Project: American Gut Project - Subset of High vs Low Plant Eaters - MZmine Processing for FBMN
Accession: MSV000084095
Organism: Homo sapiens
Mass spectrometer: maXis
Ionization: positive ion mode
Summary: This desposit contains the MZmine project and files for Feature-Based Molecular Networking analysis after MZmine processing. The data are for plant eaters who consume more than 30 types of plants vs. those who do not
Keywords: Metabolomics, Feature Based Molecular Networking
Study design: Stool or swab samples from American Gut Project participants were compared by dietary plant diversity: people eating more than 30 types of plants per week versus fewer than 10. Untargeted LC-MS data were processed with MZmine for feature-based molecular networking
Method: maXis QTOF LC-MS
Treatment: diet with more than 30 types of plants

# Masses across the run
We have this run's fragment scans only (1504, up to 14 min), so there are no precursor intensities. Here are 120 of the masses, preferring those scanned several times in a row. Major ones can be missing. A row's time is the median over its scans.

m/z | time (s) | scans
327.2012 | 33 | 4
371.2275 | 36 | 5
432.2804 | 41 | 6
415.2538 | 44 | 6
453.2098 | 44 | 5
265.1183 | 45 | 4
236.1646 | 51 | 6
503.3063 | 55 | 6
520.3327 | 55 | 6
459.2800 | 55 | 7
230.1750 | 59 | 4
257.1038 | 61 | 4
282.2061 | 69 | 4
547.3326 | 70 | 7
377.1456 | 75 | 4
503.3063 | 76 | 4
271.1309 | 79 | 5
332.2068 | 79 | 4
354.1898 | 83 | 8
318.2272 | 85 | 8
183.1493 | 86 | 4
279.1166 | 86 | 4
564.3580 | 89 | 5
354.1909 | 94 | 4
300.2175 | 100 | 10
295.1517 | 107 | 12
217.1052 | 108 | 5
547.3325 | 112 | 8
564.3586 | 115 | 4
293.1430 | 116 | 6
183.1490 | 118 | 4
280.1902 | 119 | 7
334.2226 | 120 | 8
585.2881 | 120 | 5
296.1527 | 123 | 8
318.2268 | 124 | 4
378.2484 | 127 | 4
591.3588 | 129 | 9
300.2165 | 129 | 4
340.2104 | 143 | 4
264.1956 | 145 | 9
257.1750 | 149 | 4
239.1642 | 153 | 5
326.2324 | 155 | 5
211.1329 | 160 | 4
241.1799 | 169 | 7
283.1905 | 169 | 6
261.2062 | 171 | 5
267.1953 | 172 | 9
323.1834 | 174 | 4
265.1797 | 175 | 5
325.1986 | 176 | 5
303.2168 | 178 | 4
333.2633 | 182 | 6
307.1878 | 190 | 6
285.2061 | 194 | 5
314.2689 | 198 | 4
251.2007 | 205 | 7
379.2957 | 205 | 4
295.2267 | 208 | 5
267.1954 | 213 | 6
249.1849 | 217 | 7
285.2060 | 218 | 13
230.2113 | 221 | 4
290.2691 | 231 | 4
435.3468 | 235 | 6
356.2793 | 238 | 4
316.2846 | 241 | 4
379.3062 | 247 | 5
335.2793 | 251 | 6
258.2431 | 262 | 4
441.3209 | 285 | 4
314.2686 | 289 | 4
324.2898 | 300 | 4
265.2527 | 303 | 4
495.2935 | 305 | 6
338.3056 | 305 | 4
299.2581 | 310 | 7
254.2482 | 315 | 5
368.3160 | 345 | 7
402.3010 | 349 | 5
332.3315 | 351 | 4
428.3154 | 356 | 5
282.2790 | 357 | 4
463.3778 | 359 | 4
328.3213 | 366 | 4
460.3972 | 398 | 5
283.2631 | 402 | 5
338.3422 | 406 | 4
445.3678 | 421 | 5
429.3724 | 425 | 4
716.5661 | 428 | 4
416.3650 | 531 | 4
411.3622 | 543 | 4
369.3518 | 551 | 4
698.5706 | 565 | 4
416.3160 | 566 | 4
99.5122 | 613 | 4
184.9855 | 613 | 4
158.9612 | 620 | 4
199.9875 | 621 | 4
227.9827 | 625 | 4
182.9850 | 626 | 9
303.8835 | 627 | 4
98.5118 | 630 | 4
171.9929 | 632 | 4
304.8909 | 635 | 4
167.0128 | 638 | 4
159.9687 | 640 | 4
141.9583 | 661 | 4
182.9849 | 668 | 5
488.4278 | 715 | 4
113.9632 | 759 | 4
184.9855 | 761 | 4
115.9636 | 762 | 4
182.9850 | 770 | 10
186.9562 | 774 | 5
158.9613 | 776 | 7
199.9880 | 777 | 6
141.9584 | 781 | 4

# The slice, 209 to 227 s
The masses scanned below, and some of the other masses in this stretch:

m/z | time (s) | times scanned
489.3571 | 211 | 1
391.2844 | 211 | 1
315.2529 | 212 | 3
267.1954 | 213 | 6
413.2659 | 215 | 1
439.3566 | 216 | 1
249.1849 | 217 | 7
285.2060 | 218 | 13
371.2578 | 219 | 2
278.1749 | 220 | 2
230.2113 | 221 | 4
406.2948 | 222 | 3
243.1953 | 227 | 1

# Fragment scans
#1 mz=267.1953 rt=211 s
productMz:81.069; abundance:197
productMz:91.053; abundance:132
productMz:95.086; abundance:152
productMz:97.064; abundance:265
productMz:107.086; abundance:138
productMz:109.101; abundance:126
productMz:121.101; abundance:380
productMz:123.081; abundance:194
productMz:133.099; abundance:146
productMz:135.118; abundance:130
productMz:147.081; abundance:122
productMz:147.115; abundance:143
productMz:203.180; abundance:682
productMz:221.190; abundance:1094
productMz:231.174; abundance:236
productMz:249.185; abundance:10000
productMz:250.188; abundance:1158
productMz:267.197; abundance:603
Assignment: The ion is C16H27O3+.
Fragment ions:
  203.180 C15H23+ (CH2O2 + H2O lost)
  221.190 C15H25O+ (CH2O2 lost)
  249.185 C16H25O2+ (H2O lost)
  267.197 C16H27O3+ (precursor)

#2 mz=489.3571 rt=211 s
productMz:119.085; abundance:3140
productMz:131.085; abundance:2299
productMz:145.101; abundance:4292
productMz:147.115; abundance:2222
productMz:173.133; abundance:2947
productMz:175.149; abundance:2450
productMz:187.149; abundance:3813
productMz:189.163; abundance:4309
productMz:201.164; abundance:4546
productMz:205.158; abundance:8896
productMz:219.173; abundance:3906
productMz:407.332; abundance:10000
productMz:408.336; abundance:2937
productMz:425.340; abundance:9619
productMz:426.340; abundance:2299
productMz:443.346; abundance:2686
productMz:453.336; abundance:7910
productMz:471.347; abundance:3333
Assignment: C30H49O5+; most likely C30H48O5 as [M+H]+. No structure assigned.
Structure candidates for C30H48O5 [M+H]+, most likely first:
  euscaphic acid, CC1CCC2(C(=O)O)CCC3(C)C(=CCC4C5(C)CC(O)C(O)C(C)(C)C5CCC43C)C2C1(C)O 8%
  bayogenin, CC1(C)CCC2(C(=O)O)CCC3(C)C(=CCC4C5(C)CC(O)C(O)C(C)(CO)C5CCC43C)C2C1 6%
  Asiatic Acid, CC1CCC2(C(=O)O)CCC3(C)C(=CCC4C5(C)CC(O)C(O)C(C)(CO)C5CCC43C)C2C1C 6%
  Madasiatic acid, CC1CCC2(C(=O)O)CCC3(C)C(=CCC4C5(C)CC(O)C(O)C(C)(C)C5C(O)CC43C)C2C1C 6%
  something else 74%
Fragment ions:
  119.085 C9H11+
  131.085 C10H11+
  145.101 C11H13+
  147.115 C11H15+
  173.133 C13H17+
  187.149 C14H19+
  189.163 C14H21+
  201.164 C15H21+
  205.158 C14H21O+
  219.173 C15H23O+
  425.340 C29H45O2+ (CH2O2 + H2O lost)
  453.336 C30H45O3+ (2 H2O lost)
  471.347 C30H47O4+ (H2O lost)

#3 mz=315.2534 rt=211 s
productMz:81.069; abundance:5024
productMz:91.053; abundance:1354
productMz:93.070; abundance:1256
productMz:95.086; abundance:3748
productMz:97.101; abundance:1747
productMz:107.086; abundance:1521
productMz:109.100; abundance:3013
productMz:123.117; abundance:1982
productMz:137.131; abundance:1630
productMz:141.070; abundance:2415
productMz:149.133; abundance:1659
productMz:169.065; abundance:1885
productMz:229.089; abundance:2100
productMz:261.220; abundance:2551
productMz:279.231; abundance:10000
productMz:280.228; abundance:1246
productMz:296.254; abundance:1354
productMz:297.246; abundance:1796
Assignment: The ion is C18H35O4+.
Fragment ions:
  81.069 C6H9+
  91.053 C7H7+
  93.070 C7H9+
  95.086 C7H11+
  97.101 C7H13+
  107.086 C8H11+
  109.100 C8H13+
  123.117 C9H15+
  261.220 C18H29O+ (3 H2O lost)
  279.231 C18H31O2+ (2 H2O lost)

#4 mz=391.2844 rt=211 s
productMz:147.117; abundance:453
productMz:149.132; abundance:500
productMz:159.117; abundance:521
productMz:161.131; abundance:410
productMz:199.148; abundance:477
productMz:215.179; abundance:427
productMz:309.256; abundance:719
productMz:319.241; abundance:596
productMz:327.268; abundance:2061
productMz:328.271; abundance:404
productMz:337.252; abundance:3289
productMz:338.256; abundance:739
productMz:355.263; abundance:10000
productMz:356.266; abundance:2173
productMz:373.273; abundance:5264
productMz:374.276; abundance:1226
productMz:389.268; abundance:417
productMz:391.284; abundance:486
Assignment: The ion is C24H39O4+. Likely class: Steroids and steroid derivatives.
Fragment ions:
  147.117 C11H15+
  149.132 C11H17+
  159.117 C12H15+
  161.131 C12H17+
  199.148 C15H19+
  215.179 C16H23+
  309.256 C23H33+
  319.241 C24H31+
  327.268 C23H35O+ (CH2O2 + H2O lost)
  337.252 C24H33O+ (3 H2O lost)
  355.263 C24H35O2+ (2 H2O lost)
  373.273 C24H37O3+ (H2O lost)
  391.284 C24H39O4+ (precursor)

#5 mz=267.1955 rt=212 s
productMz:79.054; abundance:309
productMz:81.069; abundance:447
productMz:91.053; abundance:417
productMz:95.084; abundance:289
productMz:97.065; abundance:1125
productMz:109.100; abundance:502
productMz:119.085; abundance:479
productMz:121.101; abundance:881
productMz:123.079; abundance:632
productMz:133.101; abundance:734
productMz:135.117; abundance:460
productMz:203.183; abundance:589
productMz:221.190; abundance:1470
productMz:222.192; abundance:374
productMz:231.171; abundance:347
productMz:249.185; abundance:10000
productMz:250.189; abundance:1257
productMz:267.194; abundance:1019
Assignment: The ion is C16H27O3+.
Fragment ions:
  81.069 C6H9+
  97.065 C6H9O+
  109.100 C8H13+
  119.085 C9H11+
  121.101 C9H13+
  123.079 C8H11O+
  133.101 C10H13+
  135.117 C10H15+
  221.190 C15H25O+ (CH2O2 lost)
  249.185 C16H25O2+ (H2O lost)
  267.194 C16H27O3+ (precursor)

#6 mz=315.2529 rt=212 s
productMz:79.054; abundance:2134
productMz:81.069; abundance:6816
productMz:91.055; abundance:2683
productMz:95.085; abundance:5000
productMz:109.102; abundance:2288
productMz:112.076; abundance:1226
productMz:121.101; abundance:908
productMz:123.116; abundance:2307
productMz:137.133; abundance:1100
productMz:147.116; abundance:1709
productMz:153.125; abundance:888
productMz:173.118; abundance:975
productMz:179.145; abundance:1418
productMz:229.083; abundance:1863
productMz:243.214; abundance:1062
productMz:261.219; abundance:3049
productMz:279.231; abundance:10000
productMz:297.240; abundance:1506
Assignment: The ion is C18H35O4+.
Fragment ions:
  79.054 C6H7+
  81.069 C6H9+
  95.085 C7H11+
  109.102 C8H13+
  121.101 C9H13+
  123.116 C9H15+
  147.116 C11H15+
  279.231 C18H31O2+ (2 H2O lost)
  297.240 C18H33O3+ (H2O lost)

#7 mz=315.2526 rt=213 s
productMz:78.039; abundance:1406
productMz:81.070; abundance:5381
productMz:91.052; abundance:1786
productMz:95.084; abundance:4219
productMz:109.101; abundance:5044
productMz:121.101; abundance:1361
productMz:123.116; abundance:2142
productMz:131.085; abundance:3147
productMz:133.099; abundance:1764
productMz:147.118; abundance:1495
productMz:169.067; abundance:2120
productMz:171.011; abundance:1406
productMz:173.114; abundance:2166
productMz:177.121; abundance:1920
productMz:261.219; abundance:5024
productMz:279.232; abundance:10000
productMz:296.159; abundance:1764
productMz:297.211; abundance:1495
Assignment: The ion is C18H35O4+.

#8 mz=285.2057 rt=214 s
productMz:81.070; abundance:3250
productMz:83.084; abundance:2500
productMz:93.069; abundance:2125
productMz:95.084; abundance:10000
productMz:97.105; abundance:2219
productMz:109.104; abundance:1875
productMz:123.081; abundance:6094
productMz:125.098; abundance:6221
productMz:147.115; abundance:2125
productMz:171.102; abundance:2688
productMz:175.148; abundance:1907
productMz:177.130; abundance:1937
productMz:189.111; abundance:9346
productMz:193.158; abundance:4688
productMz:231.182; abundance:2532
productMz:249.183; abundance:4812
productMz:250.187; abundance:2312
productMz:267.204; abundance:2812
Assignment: Best ion formula, uncertain: C16H29O4+.

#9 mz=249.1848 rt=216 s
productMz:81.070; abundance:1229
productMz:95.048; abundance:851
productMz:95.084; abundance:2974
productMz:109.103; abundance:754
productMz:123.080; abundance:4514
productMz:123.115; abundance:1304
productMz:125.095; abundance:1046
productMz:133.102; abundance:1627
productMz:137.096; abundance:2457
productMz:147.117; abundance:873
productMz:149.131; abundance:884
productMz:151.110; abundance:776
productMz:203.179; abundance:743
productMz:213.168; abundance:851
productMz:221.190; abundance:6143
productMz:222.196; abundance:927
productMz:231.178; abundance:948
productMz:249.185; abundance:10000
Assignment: The ion is C16H25O2+.
Fragment ions:
  81.070 C6H9+
  95.048 C6H7O+
  123.080 C8H11O+
  125.095 C8H13O+
  133.102 C10H13+
  137.096 C9H13O+
  147.117 C11H15+
  151.110 C10H15O+ (C6H10O lost)
  203.179 C15H23+ (CH2O2 lost)
  221.190 C15H25O+ (CO lost)
  249.185 C16H25O2+ (precursor)

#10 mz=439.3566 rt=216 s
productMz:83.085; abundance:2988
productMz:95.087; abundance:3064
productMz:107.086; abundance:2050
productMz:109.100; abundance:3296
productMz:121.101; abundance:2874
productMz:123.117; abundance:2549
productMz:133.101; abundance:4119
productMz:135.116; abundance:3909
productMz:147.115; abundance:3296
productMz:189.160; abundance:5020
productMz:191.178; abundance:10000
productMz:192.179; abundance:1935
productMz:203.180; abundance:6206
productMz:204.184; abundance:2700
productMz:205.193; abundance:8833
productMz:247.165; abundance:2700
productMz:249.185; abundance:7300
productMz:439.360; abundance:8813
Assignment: Fragments with one fitting formula: 135.116 C10H15+, 133.101 C10H13+, 123.117 C9H15+, 121.101 C9H13+, 109.100 C8H13+. No confident formula. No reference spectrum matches.

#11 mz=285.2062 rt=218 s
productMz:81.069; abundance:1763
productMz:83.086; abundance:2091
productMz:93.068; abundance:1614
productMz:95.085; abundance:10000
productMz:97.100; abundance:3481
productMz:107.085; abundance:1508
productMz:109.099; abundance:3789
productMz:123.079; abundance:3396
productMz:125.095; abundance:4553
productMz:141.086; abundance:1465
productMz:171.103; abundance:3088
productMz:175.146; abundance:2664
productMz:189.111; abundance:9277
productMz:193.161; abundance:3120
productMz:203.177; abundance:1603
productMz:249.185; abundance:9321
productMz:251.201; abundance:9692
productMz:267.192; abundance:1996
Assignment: The ion is C16H29O4+.
Fragment ions:
  81.069 C6H9+
  83.086 C6H11+
  95.085 C7H11+
  97.100 C7H13+
  107.085 C8H11+
  125.095 C8H13O+
  189.111 C9H17O4+ (C7H12 lost)
  249.185 C16H25O2+ (2 H2O lost)

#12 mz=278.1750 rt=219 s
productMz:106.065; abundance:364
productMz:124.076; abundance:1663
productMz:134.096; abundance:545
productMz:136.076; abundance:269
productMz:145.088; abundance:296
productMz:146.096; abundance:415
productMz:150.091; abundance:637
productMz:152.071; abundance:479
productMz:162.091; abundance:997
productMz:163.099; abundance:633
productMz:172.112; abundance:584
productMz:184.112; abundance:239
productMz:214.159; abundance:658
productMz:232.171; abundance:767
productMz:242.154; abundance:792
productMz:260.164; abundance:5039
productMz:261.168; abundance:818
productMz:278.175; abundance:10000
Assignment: C16H24NO3+; most likely C16H23NO3 as [M+H]+. No structure assigned.
Fragment ions:
  106.065 C7H8N+
  124.076 C7H10NO+
  134.096 C9H12N+
  136.076 C8H10NO+
  146.096 C10H12N+
  150.091 C9H12NO+
  152.071 C8H10NO2+
  162.091 C10H12NO+
  163.099 C10H13NO+•
  172.112 C12H14N+
  184.112 C13H14N+
  214.159 C15H20N+ (CH2O2 + H2O lost)
  242.154 C16H20NO+ (2 H2O lost)
  260.164 C16H22NO2+ (H2O lost)
  278.175 C16H24NO3+ (precursor)

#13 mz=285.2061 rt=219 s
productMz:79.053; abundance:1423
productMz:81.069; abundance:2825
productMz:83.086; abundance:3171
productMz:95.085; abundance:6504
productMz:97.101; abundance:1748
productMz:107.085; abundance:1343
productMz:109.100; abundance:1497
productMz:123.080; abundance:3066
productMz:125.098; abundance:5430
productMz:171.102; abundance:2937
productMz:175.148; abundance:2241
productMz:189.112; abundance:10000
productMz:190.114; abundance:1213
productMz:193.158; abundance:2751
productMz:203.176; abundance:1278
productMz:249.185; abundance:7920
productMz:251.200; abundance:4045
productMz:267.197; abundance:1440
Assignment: The ion is C16H29O4+.
Fragment ions:
  79.053 C6H7+
  81.069 C6H9+
  83.086 C6H11+
  95.085 C7H11+
  97.101 C7H13+
  107.085 C8H11+
  109.100 C8H13+
  123.080 C8H11O+
  175.148 C13H19+
  189.112 C9H17O4+ (C7H12 lost)
  193.158 C13H21O+ (C3H8O3 lost)
  249.185 C16H25O2+ (2 H2O lost)

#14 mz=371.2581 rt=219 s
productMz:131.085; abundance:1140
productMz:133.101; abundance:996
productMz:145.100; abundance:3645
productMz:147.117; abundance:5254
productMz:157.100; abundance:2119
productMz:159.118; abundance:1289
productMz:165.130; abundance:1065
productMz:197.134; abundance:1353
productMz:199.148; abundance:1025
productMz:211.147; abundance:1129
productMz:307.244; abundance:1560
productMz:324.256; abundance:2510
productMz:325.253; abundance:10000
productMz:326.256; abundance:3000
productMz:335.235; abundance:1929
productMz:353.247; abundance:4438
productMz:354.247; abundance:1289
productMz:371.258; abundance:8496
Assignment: The ion is C24H35O3+. Likely class: Steroids and steroid derivatives.
Fragment ions:
  131.085 C10H11+
  133.101 C10H13+
  145.100 C11H13+
  147.117 C11H15+
  157.100 C12H13+
  199.148 C15H19+
  211.147 C16H19+
  325.253 C23H33O+ (CH2O2 lost)
  335.235 C24H31O+ (2 H2O lost)
  353.247 C24H33O2+ (H2O lost)
  371.258 C24H35O3+ (precursor)

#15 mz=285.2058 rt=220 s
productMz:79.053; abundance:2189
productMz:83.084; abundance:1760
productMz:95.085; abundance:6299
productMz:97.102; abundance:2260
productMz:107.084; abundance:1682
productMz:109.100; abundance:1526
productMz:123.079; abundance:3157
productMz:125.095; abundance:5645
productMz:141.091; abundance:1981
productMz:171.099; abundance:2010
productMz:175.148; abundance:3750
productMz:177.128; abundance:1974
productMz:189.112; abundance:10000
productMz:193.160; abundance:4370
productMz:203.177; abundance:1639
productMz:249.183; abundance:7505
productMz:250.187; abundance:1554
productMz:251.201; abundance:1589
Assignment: The ion is C16H29O4+.
Fragment ions:
  79.053 C6H7+
  95.085 C7H11+
  97.102 C7H13+
  123.079 C8H11O+
  125.095 C8H13O+
  141.091 C8H13O2+
  175.148 C13H19+
  189.112 C9H17O4+ (C7H12 lost)
  249.183 C16H25O2+ (2 H2O lost)

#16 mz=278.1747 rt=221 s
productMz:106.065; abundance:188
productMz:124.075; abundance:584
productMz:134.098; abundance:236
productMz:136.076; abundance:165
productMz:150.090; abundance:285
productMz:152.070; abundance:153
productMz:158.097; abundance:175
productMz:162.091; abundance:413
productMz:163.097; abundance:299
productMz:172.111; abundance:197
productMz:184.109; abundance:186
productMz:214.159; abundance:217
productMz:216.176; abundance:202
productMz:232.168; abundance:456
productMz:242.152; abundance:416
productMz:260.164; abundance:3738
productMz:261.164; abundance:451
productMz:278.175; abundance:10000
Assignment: C16H24NO3+; most likely C16H23NO3 as [M+H]+. No structure assigned.
Fragment ions:
  106.065 C7H8N+
  124.075 C7H10NO+
  136.076 C8H10NO+
  150.090 C9H12NO+
  152.070 C8H10NO2+
  158.097 C11H12N+
  162.091 C10H12NO+
  172.111 C12H14N+
  214.159 C15H20N+ (CH2O2 + H2O lost)
  232.168 C15H22NO+ (CH2O2 lost)
  260.164 C16H22NO2+ (H2O lost)
  278.175 C16H24NO3+ (precursor)

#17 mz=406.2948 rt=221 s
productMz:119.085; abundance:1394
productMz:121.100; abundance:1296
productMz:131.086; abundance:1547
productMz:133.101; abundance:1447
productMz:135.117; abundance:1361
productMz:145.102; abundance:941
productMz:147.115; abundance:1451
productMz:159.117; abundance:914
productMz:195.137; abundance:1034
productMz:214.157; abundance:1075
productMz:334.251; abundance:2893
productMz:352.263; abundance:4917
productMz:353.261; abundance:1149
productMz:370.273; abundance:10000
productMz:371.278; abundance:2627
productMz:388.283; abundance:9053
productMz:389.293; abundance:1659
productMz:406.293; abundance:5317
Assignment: The ion is C24H40NO4+. Likely class: Steroids and steroid derivatives.
Fragment ions:
  119.085 C9H11+
  121.100 C9H13+
  131.086 C10H11+
  133.101 C10H13+
  135.117 C10H15+
  147.115 C11H15+
  159.117 C12H15+
  195.137 C12H19O2+
  334.251 C24H32N+
  352.263 C24H34NO+ (3 H2O lost)
  370.273 C24H36NO2+ (2 H2O lost)
  388.283 C24H38NO3+ (H2O lost)
  389.293 C24H39NO3+•
  406.293 C24H40NO4+ (precursor)

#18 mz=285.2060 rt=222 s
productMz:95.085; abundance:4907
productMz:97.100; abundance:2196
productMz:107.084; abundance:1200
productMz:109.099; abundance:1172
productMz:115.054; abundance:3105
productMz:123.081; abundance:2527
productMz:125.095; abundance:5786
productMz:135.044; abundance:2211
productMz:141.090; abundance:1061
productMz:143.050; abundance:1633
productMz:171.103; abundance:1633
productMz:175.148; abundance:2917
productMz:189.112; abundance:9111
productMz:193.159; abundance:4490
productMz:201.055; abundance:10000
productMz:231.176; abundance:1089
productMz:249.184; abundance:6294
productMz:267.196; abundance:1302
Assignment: The ion is C16H29O4+.
Fragment ions:
  95.085 C7H11+
  97.100 C7H13+
  107.084 C8H11+
  115.054 C9H7+
  123.081 C8H11O+
  125.095 C8H13O+
  135.044 C8H7O2+
  141.090 C8H13O2+
  175.148 C13H19+
  189.112 C9H17O4+ (C7H12 lost)
  193.159 C13H21O+ (C3H8O3 lost)
  249.184 C16H25O2+ (2 H2O lost)

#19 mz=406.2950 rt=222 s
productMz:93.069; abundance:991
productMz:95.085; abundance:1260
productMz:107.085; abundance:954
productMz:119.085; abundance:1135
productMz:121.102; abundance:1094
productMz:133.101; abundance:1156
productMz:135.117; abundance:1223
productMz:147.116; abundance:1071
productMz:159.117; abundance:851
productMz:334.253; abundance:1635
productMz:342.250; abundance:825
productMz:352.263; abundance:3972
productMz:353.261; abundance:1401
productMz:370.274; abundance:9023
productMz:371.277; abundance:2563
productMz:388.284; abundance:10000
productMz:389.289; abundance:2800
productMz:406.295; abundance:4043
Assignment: The ion is C24H40NO4+. Likely class: Steroids and steroid derivatives.
Fragment ions:
  93.069 C7H9+
  95.085 C7H11+
  107.085 C8H11+
  119.085 C9H11+
  133.101 C10H13+
  135.117 C10H15+
  147.116 C11H15+
  334.253 C24H32N+
  352.263 C24H34NO+ (3 H2O lost)
  370.274 C24H36NO2+ (2 H2O lost)
  388.284 C24H38NO3+ (H2O lost)
  406.295 C24H40NO4+ (precursor)

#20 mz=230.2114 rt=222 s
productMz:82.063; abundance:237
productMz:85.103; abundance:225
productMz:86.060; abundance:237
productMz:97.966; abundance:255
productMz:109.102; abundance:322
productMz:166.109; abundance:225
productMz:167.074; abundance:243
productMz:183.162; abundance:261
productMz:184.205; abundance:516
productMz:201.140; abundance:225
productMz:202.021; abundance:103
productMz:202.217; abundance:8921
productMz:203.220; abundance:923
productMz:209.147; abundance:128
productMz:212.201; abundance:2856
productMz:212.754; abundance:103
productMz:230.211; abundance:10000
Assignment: C13H28NO2+; most likely C13H27NO2 as [M+H]+. No structure assigned.

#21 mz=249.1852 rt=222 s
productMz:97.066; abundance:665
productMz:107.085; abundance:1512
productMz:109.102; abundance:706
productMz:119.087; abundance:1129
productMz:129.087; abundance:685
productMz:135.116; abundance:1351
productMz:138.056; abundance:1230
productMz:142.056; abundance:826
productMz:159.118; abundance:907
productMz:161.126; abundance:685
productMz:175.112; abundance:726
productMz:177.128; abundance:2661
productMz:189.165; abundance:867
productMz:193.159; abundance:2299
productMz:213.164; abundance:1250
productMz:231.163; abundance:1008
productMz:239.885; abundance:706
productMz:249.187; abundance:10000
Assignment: Precursor loses 2 H2O to 213.164, C2H4O2 to 189.165. Fragments with one fitting formula: 135.116 C10H15+, 109.102 C8H13+, 107.085 C8H11+. No confident formula. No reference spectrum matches.

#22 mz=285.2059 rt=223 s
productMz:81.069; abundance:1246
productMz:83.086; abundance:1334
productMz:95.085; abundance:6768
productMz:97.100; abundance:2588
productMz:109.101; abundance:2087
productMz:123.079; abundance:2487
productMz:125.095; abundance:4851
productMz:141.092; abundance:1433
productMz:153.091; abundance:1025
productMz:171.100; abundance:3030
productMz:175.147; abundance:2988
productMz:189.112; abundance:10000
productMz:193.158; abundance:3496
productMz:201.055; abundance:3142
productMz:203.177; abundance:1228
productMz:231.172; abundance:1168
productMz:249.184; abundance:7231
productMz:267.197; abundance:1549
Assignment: The ion is C16H29O4+.
Fragment ions:
  81.069 C6H9+
  83.086 C6H11+
  95.085 C7H11+
  97.100 C7H13+
  109.101 C8H13+
  123.079 C8H11O+
  125.095 C8H13O+
  153.091 C9H13O2+
  171.100 C9H15O3+
  175.147 C13H19+
  189.112 C9H17O4+ (C7H12 lost)
  193.158 C13H21O+ (C3H8O3 lost)
  249.184 C16H25O2+ (2 H2O lost)

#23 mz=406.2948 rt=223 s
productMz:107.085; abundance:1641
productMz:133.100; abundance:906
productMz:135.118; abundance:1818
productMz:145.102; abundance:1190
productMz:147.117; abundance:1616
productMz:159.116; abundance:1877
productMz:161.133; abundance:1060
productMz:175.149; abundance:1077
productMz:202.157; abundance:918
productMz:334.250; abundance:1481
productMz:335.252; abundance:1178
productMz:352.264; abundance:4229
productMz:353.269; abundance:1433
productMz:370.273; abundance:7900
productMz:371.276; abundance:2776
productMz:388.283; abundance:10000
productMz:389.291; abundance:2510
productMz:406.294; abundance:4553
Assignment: The ion is C24H40NO4+. Likely class: Steroids and steroid derivatives.
Fragment ions:
  107.085 C8H11+
  133.100 C10H13+
  147.117 C11H15+
  159.116 C12H15+
  161.133 C12H17+
  334.250 C21H34O3+•
  352.264 C24H34NO+ (3 H2O lost)
  370.273 C24H36NO2+ (2 H2O lost)
  388.283 C24H38NO3+ (H2O lost)
  389.291 C24H39NO3+•
  406.294 C24H40NO4+ (precursor)

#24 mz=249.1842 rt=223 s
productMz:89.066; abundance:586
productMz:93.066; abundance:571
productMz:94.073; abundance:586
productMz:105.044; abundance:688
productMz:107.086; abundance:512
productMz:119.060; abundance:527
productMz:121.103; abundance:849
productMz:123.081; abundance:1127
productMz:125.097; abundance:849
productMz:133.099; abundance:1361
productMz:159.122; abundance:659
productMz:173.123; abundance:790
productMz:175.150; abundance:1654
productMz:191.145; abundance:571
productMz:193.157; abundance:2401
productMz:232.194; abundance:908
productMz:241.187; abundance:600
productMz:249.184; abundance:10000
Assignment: Best ion formula, uncertain: C16H25O2+. A better scan would help confirm this.

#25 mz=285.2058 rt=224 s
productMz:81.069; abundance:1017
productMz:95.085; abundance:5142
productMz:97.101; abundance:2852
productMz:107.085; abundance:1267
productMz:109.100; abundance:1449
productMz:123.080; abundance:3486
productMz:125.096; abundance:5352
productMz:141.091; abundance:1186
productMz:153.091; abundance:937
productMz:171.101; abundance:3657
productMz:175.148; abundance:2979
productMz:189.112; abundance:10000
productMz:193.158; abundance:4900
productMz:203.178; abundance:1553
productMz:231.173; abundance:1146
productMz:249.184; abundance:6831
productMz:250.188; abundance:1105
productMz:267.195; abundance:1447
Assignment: The ion is C16H29O4+.
Fragment ions:
  81.069 C6H9+
  95.085 C7H11+
  97.101 C7H13+
  107.085 C8H11+
  109.100 C8H13+
  123.080 C8H11O+
  125.096 C8H13O+
  141.091 C8H13O2+
  153.091 C9H13O2+
  171.101 C9H15O3+
  175.148 C13H19+
  189.112 C9H17O4+ (C7H12 lost)
  193.158 C13H21O+ (C3H8O3 lost)
  203.178 C15H23+
  231.173 C16H23O+ (3 H2O lost)
  249.184 C16H25O2+ (2 H2O lost)
  267.195 C16H27O3+ (H2O lost)

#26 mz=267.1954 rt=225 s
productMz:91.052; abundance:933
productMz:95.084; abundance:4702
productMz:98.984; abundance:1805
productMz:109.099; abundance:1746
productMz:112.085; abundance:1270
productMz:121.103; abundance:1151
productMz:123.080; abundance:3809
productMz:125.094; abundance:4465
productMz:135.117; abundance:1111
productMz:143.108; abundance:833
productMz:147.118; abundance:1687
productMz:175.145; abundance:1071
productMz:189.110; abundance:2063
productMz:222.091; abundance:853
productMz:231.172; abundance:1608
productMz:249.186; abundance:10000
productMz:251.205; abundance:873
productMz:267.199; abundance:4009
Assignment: Best ion formula, uncertain: C16H27O3+.

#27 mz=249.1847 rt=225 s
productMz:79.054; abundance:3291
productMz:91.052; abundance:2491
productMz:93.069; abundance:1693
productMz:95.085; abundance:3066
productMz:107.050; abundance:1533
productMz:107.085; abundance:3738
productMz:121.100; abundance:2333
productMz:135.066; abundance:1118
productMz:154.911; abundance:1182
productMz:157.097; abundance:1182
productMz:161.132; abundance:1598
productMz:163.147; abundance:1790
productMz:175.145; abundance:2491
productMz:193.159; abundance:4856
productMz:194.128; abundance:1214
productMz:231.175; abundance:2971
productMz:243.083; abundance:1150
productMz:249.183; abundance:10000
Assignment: Fragments with one fitting formula: 163.147 C12H19+, 161.132 C12H17+, 107.085 C8H11+, 95.085 C7H11+, 79.054 C6H7+. No confident formula. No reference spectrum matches.

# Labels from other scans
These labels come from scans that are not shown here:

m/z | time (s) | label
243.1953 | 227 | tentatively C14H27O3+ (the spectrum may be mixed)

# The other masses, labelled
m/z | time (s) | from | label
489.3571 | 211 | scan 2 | probably C30H48O5 [M+H]+
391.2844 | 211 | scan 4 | C24H39O4+
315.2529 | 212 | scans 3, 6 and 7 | C18H35O4+
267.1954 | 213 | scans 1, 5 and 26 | C16H27O3+
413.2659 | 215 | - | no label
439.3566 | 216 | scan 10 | no label
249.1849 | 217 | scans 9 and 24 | C16H25O2+
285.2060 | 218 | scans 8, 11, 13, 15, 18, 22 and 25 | tentatively C16H29O4+
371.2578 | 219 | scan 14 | C24H35O3+
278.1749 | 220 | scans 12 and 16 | probably C16H23NO3 [M+H]+
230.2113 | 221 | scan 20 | probably C13H27NO2 [M+H]+
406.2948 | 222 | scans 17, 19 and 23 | C24H40NO4+